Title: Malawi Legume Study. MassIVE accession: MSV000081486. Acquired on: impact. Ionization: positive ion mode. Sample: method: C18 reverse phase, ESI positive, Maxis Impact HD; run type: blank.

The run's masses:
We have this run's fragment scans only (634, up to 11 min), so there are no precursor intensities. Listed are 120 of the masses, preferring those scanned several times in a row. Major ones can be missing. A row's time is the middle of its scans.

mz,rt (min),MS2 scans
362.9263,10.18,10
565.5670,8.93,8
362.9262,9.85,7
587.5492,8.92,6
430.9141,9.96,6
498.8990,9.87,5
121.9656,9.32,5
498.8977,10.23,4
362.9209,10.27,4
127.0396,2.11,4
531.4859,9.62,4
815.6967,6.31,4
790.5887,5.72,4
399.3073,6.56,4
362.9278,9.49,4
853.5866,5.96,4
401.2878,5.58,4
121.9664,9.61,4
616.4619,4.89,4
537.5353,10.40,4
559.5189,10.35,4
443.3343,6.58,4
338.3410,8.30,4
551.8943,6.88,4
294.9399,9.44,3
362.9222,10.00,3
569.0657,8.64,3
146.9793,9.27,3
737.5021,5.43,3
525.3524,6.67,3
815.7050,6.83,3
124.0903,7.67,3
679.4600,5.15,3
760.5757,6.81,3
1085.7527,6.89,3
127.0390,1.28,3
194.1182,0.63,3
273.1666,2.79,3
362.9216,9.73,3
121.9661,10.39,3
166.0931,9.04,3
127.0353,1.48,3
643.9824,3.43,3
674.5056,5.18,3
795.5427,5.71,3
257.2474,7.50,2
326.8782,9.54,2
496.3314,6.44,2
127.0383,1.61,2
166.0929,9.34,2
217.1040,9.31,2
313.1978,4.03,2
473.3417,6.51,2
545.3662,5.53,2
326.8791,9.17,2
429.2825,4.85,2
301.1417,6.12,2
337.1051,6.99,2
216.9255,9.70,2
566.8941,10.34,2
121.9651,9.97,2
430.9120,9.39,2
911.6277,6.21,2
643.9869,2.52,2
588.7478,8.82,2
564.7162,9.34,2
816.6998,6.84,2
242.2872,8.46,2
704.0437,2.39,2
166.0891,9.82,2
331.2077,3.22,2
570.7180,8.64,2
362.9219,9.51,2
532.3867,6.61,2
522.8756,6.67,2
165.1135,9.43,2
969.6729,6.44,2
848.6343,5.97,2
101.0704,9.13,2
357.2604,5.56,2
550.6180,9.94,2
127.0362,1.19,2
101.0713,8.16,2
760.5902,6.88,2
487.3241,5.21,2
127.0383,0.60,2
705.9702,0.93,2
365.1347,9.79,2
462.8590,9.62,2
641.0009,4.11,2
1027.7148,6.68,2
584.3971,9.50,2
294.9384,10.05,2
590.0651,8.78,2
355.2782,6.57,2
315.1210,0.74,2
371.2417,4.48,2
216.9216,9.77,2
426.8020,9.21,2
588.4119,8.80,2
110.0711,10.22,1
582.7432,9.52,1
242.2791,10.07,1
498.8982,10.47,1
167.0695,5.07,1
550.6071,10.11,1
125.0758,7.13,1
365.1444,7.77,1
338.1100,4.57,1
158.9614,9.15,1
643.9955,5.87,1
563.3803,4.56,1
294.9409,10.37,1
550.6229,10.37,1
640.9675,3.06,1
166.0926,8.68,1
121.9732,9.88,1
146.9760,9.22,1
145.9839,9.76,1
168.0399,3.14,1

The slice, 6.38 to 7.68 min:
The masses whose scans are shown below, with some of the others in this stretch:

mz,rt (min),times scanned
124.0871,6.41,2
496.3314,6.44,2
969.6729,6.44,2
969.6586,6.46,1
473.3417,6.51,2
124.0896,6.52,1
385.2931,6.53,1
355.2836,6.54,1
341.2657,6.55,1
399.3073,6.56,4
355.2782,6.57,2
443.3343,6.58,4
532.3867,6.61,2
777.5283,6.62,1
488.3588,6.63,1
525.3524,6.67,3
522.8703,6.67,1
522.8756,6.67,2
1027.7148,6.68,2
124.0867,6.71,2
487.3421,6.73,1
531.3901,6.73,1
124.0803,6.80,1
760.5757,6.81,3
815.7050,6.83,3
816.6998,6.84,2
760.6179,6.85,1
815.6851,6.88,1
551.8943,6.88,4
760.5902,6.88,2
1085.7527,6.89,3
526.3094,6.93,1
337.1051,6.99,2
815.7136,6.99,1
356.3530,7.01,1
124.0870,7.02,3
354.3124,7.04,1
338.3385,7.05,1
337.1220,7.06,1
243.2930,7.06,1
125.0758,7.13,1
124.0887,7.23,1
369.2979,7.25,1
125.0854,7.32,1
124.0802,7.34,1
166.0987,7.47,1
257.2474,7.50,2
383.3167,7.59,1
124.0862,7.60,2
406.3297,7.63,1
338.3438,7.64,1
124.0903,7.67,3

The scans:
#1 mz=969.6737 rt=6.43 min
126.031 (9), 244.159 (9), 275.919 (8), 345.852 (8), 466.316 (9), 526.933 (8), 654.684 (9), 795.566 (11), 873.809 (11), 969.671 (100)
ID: Ion formula probably C48H98NaO17+. Another ion of the same compound would help confirm this.

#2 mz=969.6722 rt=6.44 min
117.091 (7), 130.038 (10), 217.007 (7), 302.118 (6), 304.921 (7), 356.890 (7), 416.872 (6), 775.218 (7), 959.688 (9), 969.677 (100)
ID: Ion formula probably C48H98NaO17+. Another ion of the same compound would help confirm this.

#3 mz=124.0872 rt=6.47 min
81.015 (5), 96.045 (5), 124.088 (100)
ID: Ion formula probably C6H10N3+. A better scan would help confirm this.

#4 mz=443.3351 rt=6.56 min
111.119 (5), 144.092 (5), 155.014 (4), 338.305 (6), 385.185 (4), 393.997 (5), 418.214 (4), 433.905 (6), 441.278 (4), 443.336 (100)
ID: Ion formula probably C23H48NaO6+. Another ion of the same compound would help confirm this.

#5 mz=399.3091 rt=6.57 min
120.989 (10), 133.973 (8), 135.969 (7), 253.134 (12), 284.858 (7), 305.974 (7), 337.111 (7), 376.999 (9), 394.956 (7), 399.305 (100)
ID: Ion formula C21H44NaO5+; adduct and structure open. Another ion of the same compound would help confirm this.

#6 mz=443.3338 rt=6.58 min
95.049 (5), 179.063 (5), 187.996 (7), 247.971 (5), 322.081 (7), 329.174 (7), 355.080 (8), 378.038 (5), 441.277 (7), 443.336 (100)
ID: Ion formula probably C23H48NaO6+. Another ion of the same compound would help confirm this.

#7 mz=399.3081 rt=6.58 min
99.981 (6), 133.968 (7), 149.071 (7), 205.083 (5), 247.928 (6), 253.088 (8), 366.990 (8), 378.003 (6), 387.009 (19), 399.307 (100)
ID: Ion formula C21H44NaO5+; adduct and structure open. Another ion of the same compound would help confirm this.

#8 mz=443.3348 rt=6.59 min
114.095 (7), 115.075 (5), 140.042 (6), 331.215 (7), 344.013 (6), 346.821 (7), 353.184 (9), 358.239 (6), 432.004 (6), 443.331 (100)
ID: Ion formula C23H48NaO6+; adduct and structure open. Another ion of the same compound would help confirm this.

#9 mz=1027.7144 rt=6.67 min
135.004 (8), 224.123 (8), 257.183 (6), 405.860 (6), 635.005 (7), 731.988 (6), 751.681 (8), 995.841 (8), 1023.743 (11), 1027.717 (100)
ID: Ion formula probably C51H104NaO18+. Another ion of the same compound would help confirm this.

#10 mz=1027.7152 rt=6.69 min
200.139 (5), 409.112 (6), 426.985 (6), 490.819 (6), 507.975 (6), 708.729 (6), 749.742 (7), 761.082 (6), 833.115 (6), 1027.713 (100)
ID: Ion formula probably C51H104NaO18+. Another ion of the same compound would help confirm this.

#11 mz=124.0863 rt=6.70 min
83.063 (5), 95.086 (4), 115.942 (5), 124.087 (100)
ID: Ion formula C6H10N3+; adduct and structure open. A better scan would help confirm this.

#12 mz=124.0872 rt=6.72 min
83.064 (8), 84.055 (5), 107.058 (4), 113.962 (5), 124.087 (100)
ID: Ion formula C6H10N3+; adduct and structure open.

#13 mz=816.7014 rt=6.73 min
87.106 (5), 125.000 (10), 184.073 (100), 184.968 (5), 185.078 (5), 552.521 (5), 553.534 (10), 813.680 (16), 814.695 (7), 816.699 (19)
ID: A weak lead: SM 42:1;O2, C47H95N2O6P, [M+H]+. The selected precursor is its M+1 isotope peak. Estimated probability 0.51.

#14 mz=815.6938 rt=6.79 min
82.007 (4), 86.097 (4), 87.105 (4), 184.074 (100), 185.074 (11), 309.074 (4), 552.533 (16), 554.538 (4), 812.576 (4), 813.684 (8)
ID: A weak lead: SM 42:1;O2, C47H95N2O6P, [M+H]+. A better scan would help confirm this. Estimated probability 0.65.
Fragment ions: 86.097 C5H12N+; 184.074 C5H15NO4P+; 552.533 C35H70NO3+

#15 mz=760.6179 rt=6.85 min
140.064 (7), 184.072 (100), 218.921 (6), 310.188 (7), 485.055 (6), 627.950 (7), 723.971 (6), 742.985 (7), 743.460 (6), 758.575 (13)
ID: Level 3: PC O-35:1 | C43H86NO7P | [M+H]+. Sum composition; the individual chains are not resolved.

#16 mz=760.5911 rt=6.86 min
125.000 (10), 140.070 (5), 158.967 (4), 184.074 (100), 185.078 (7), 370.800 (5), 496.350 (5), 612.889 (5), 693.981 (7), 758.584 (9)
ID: A weak lead: PC 34:1, C42H82NO8P, [M+H]+. Estimated probability 0.55.
Fragment ions: 125.000 C2H6O4P+; 140.070 C7H10NO2+; 184.074 C5H15NO4P+

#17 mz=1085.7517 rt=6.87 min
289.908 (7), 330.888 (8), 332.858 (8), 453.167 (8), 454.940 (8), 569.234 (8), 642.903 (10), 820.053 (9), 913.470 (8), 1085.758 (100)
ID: Ion formula C54H110NaO19+; adduct and structure open. Another ion of the same compound would help confirm this.

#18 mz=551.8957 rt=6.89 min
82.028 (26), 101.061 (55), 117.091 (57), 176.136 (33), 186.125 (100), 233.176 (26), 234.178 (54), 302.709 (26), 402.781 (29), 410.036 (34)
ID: Fragments with one fitting formula: 101.061 C5H9O2+, 82.028 C4H4NO+. No formula scored well. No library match.

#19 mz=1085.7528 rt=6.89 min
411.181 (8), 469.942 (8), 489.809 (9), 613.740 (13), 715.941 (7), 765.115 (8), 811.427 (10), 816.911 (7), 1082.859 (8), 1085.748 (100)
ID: Ion formula C54H110NaO19+; adduct and structure open. Another ion of the same compound would help confirm this.

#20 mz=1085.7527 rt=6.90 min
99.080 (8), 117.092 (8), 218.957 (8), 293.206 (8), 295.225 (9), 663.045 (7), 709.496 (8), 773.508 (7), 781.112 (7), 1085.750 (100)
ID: Ion formula probably C54H110NaO19+. Another ion of the same compound would help confirm this.

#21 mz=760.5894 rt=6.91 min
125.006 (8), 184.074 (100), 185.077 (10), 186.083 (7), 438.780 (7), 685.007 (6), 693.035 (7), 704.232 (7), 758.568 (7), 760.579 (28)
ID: [M+H]+ of PC 34:1, C42H82NO8P (rule-based lipid annotation).
Fragment ions: 184.074 C5H15NO4P+; 760.579 C42H83NO8P+ precursor

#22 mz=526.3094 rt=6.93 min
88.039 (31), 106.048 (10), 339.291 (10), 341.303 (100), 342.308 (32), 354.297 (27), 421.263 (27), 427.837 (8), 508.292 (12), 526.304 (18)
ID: Fragments with one fitting formula: 88.039 C3H6NO2+. No formula scored well. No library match.

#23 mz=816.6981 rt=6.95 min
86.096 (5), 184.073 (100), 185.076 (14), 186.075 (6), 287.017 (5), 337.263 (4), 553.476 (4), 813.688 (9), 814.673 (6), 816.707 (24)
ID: A weak lead: SM 42:1;O2, C47H95N2O6P, [M+H]+. The selected precursor is its M+1 isotope peak. Estimated probability 0.68.

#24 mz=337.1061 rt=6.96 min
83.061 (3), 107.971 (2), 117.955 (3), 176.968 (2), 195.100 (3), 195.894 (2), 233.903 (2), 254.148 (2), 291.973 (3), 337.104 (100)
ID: Ion formula probably C18H18NaO5+. A better scan would help confirm this.

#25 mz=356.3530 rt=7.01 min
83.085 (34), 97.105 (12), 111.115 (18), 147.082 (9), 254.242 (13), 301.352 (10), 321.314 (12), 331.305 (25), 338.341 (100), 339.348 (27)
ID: C22H46NO2+; most likely C22H45NO2 as [M+H]+. No structure assigned. Estimated probability 0.84.
Fragment ions: 83.085 C6H11+; 321.314 C22H41O+ (loss of H2O + NH3); 338.341 C22H44NO+ (loss of H2O)

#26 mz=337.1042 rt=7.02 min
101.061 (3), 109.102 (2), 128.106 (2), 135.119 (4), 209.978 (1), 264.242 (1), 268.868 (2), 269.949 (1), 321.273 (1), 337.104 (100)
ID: Ion formula probably C18H18NaO5+. A better scan would help confirm this.

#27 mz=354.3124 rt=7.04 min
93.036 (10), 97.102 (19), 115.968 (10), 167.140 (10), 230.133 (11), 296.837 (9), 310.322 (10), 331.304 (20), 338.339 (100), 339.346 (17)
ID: Fragments with one fitting formula: 97.102 C7H13+. No formula scored well. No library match.

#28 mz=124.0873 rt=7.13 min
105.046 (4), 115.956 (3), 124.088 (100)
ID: Ion formula probably C6H10N3+. A better scan would help confirm this.

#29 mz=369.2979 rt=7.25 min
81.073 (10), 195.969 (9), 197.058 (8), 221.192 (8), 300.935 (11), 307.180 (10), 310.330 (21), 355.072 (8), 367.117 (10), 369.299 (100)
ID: Ion formula probably C22H41O4+. A better scan would help confirm this.

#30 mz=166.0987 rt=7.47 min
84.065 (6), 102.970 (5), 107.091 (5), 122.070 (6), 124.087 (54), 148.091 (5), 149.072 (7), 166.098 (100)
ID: Mass differences fit NH3 to 149.072, C2H2O to 124.087. Candidate ion formulas, none certain: C8H12N3O+, score 0.69. Top candidate: [M+H]+ of C8H11N3O. Assuming C8H12N3O+: peaks explained: 149.072 C8H9N2O+, 124.087 C6H10N3+. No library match.

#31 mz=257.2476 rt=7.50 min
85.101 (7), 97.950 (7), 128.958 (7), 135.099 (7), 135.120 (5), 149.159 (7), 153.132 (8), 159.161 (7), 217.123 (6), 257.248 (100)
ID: C16H33O2+; most likely C16H32O2 as [M+H]+. No structure assigned.

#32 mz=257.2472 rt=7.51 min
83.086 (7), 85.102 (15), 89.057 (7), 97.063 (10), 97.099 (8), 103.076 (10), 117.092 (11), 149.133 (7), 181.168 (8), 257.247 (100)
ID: Ion formula C16H33O2+; adduct and structure open.

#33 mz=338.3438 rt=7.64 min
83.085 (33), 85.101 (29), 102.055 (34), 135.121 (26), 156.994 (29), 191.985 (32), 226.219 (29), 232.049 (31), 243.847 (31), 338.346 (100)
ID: Ion formula C22H44NO+; adduct and structure open. A better scan would help confirm this.

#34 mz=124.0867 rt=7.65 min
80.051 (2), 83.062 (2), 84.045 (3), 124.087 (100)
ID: Ion formula C6H10N3+; adduct and structure open. A better scan would help confirm this.

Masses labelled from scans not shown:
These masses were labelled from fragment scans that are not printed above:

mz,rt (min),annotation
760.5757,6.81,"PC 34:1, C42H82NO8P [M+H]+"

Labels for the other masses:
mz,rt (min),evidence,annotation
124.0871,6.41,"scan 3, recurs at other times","tentatively C6H10N3+ (perhaps background, or a peak's tail)"
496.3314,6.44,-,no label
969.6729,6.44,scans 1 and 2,tentatively C48H98NaO17+
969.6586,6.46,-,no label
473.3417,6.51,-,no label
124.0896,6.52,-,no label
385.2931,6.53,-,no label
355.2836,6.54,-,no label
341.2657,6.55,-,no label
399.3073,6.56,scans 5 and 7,probably C21H44NaO5+
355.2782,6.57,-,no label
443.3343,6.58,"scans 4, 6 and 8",tentatively C23H48NaO6+
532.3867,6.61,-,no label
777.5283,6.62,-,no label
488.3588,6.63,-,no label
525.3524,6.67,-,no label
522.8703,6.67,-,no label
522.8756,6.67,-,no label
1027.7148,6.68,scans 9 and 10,tentatively C51H104NaO18+
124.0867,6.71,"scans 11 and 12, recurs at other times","probably C6H10N3+ (perhaps background, or a peak's tail)"
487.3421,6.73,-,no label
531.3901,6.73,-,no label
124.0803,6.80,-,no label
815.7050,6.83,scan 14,"tentatively SM 42:1;O2, C47H95N2O6P [M+H]+"
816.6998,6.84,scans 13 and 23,perhaps an isotope peak of C47H96N2O6P+
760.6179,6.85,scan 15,"PC O-35:1, C43H86NO7P [M+H]+"
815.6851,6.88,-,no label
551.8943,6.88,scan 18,no label
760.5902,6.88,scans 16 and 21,"PC 34:1, C42H82NO8P [M+H]+"
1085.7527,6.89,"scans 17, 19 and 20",probably C54H110NaO19+
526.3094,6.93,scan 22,no label
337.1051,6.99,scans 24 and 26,tentatively C18H18NaO5+
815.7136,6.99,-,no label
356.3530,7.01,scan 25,probably C22H45NO2 [M+H]+
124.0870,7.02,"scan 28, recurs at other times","tentatively C6H10N3+ (perhaps background, or a peak's tail)"
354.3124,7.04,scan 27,no label
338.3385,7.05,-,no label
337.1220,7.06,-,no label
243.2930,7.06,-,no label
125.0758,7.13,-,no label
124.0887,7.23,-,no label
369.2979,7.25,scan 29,tentatively C22H41O4+
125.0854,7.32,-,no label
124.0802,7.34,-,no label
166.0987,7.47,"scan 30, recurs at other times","no label (perhaps background, or a peak's tail)"
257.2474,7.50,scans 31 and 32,probably C16H32O2 [M+H]+
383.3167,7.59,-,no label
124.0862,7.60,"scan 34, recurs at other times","probably C6H10N3+ (perhaps background, or a peak's tail)"
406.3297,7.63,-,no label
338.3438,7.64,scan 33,probably C22H44NO+
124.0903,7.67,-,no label